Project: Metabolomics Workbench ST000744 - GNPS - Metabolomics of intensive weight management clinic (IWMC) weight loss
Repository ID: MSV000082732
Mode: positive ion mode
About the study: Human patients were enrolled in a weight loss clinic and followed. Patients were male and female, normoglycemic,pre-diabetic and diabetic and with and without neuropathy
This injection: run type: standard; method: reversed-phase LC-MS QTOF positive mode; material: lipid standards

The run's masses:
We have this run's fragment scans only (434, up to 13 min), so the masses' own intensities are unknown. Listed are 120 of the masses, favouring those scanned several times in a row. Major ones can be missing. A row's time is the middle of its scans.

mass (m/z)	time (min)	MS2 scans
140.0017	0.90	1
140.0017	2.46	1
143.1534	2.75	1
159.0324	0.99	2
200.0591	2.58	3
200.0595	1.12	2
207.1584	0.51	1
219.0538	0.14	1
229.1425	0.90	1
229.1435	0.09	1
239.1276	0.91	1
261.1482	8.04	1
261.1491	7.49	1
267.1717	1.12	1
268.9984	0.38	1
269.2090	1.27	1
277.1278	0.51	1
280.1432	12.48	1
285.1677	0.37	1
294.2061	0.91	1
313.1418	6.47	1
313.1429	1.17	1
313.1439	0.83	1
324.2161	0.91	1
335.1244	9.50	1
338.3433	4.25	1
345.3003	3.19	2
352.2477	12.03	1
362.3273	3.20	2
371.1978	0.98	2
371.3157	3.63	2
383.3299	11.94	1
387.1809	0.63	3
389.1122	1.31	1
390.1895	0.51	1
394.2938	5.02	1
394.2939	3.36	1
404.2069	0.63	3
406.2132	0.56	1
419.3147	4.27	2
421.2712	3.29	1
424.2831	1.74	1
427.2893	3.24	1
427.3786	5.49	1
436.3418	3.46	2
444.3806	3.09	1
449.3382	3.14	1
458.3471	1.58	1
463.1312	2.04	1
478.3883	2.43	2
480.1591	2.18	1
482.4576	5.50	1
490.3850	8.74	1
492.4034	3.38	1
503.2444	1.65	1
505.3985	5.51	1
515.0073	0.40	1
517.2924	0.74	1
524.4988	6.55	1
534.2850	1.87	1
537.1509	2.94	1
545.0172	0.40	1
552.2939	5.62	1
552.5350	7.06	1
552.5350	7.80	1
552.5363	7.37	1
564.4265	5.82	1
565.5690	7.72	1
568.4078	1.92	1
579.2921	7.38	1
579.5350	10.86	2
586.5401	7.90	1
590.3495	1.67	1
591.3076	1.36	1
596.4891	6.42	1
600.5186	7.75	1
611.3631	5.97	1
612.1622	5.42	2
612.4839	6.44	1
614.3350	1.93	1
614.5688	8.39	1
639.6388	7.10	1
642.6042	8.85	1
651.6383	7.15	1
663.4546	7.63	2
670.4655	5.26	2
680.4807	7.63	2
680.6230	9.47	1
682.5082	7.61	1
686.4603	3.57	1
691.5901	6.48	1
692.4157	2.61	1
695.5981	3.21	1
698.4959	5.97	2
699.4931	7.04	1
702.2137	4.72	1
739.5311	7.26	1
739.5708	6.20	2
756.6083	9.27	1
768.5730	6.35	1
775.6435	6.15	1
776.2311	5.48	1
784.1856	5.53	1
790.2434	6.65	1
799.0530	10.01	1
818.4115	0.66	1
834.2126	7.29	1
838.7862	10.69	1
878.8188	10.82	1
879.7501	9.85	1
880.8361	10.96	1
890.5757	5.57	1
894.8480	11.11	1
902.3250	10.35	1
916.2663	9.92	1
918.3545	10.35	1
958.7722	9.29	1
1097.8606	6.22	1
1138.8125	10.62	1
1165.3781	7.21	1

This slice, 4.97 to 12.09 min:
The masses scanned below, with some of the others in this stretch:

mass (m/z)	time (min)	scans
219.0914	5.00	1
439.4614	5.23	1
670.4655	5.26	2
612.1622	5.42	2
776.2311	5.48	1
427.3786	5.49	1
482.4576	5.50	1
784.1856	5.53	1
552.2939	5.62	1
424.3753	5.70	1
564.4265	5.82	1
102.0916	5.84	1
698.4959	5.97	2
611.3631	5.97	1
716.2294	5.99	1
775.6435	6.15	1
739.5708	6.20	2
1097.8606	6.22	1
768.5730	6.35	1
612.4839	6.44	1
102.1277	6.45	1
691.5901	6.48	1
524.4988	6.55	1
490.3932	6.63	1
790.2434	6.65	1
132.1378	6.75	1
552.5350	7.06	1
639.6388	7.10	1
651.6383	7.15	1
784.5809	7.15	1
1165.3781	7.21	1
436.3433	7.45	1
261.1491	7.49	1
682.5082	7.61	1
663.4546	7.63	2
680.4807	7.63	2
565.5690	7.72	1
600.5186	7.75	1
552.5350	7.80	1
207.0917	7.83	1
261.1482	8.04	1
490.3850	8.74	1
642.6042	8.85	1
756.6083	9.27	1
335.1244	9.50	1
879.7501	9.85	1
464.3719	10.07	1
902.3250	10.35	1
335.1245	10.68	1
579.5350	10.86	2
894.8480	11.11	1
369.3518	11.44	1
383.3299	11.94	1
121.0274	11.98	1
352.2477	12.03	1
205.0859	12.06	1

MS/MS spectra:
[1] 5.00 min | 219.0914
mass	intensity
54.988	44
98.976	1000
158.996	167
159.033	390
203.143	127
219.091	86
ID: Likely metal adduct ion.

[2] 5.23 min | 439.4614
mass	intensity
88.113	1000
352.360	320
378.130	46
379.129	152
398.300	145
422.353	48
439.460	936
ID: Best ion formula, uncertain: C28H59N2O+.

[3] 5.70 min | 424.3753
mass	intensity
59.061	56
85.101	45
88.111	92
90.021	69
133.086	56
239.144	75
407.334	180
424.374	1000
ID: Low-mass fragments fit 133.086 C6H13O3+, 88.111 C5H14N+, 85.101 C6H13+, 59.061 C2H7N2+. Possible markers: 133.086 (polyethylene glycol unit).

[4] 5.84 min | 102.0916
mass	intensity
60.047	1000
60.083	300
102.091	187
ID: Best ion formula, uncertain: C5H12NO+. Some main peaks are unassigned, so the spectrum may be mixed.

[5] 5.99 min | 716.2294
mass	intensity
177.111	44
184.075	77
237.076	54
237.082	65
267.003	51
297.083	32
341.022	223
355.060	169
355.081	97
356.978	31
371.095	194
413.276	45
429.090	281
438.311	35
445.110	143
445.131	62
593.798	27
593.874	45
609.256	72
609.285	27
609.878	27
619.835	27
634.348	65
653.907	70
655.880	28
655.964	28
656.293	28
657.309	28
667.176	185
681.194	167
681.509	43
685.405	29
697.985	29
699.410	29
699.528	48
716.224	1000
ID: Likely siloxane background ion. A better scan would help confirm this.

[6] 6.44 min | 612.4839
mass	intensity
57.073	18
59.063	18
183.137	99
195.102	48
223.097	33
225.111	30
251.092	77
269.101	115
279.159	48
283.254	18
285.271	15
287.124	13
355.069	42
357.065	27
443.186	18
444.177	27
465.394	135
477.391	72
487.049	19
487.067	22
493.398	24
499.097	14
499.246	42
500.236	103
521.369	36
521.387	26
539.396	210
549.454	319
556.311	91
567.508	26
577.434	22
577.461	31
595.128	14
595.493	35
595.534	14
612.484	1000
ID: Candidate ion formulas, none certain: C35H66NO7+, score 0.59.

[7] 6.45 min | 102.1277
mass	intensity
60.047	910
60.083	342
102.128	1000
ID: Best ion formula, uncertain: C6H16N+.

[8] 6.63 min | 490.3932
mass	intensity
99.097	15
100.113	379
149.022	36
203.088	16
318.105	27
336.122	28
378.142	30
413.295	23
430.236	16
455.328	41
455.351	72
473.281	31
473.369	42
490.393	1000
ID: Low-mass fragments fit 100.113 C6H14N+. Candidate ion formulas, none certain: C27H56NO4S+, score 0.12.

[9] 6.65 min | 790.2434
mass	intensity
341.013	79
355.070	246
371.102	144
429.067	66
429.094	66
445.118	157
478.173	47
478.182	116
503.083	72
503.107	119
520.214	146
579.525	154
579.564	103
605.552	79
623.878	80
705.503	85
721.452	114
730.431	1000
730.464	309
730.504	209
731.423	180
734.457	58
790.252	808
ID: Likely siloxane background ion. A better scan would help confirm this.

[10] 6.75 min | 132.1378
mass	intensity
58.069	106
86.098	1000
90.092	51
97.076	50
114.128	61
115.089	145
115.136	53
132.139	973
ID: Best ion formula, uncertain: C7H18NO+. The call may need more than this one scan.

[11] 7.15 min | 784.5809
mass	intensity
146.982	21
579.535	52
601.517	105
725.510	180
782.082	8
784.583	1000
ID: Neutral losses: C3H9N to 725.510. Best ion formula, uncertain: C42H84NNaO8P+.

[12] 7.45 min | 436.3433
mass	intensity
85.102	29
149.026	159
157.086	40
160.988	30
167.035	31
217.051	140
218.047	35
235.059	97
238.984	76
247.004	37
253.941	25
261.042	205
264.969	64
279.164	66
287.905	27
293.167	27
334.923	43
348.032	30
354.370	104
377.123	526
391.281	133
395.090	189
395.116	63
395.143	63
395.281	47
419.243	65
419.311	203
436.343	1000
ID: Best ion formula, uncertain: C26H46NO4+.

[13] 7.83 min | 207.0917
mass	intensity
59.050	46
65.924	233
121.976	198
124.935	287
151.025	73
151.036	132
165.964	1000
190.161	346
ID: Likely inorganic or metal-containing ion.

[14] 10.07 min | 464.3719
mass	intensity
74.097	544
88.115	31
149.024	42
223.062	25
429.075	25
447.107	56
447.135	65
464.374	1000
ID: Low-mass fragments fit 74.097 C4H12N+. Candidate ion formulas, none certain: C28H50NO4+, score 0.20.

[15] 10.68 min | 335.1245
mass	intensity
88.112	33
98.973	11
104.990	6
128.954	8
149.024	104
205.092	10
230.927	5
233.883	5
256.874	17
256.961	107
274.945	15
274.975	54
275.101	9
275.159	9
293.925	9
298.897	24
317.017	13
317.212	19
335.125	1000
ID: Best ion formula, uncertain: C19H20NaO4+. This ion alone may not settle the call.

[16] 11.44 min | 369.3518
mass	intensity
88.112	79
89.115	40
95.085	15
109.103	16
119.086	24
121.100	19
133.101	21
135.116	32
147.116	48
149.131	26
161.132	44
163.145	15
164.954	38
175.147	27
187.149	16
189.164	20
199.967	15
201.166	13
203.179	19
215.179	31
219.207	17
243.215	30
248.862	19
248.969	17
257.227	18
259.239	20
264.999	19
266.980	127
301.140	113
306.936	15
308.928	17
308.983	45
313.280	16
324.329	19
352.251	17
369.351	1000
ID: Ion formula C27H45+; adduct and structure open.

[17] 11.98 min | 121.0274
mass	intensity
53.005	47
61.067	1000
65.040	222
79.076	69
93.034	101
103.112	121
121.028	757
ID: Likely formula C7H4O2 ([M+H]+, ion C7H5O2+). Some main peaks are unassigned, so the spectrum may be mixed.

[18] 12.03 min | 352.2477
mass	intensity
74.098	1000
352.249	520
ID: Ion formula C20H34NO4+; adduct and structure open. A better scan would help confirm this.

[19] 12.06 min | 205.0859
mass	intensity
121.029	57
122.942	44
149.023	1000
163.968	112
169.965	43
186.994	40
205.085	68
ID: Neutral losses: C4H8 to 149.023. Likely Monobutyl phthalate, CCCCOC(=O)c1ccccc1C(=O)O or a close isomer (C12H14O4, [M+H-H2O]+).
Structure candidates for C12H14O4 [M+H-H2O]+, most likely first:
  Monobutyl phthalate, CCCCOC(=O)c1ccccc1C(=O)O, p=0.40
  none of these, p=0.60

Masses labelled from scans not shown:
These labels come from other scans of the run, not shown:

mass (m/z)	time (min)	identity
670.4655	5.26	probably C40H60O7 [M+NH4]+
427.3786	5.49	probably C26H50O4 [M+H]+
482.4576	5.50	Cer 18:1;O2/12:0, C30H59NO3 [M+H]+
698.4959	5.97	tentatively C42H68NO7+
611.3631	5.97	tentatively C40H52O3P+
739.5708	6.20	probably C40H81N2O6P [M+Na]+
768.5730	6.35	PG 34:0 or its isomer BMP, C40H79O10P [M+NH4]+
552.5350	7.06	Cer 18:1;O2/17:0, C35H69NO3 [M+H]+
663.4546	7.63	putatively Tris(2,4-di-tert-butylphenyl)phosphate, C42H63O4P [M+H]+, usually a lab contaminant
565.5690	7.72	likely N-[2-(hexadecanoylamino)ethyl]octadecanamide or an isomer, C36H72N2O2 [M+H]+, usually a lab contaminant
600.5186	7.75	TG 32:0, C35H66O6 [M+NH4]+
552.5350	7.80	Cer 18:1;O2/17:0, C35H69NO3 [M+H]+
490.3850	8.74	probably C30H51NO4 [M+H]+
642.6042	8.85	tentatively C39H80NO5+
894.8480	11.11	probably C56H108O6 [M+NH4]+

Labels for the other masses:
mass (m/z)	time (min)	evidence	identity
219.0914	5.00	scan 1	probably a metal adduct ion
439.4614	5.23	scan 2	tentatively C28H59N2O+
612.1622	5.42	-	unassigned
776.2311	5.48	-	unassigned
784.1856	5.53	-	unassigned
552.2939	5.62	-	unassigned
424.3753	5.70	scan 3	unassigned
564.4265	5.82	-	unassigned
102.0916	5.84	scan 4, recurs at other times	tentatively C5H12NO+ (the spectrum may be mixed) (perhaps background, or a peak's tail)
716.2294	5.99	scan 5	probably a siloxane background ion
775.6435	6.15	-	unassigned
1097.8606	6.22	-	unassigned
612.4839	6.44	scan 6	unassigned
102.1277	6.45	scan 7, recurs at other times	tentatively C6H16N+ (perhaps background, or a peak's tail)
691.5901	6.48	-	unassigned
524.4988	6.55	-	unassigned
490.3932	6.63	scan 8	unassigned
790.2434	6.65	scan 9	probably a siloxane background ion
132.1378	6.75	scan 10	tentatively C7H18NO+
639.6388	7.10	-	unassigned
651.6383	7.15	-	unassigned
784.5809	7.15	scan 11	tentatively C42H84NNaO8P+
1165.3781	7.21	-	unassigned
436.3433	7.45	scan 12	tentatively C26H46NO4+
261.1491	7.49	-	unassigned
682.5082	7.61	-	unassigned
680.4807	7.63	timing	probably [M+NH4]+ of the molecule that gives 663.4546 (putatively Tris(2,4-di-tert-butylphenyl)phosphate), usually a lab contaminant
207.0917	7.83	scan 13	probably an inorganic or metal-containing ion
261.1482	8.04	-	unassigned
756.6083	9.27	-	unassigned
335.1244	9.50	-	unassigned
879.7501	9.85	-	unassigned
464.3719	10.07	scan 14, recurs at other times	unassigned (perhaps background, or a peak's tail)
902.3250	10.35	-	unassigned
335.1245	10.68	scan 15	tentatively C19H20NaO4+
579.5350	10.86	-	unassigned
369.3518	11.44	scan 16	probably C27H45+
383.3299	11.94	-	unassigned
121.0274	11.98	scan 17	probably C7H4O2 [M+H]+ (the spectrum may be mixed)
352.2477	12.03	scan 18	probably C20H34NO4+
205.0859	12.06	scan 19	likely Monobutyl phthalate or an isomer, C12H14O4 [M+H-H2O]+, usually a lab contaminant

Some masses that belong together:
- At 7.63 min, 2 masses probably come from one molecule, putatively Tris(2,4-di-tert-butylphenyl)phosphate (C42H63O4P), usually a lab contaminant: 663.4546 [M+H]+ and 680.4807 [M+NH4]+.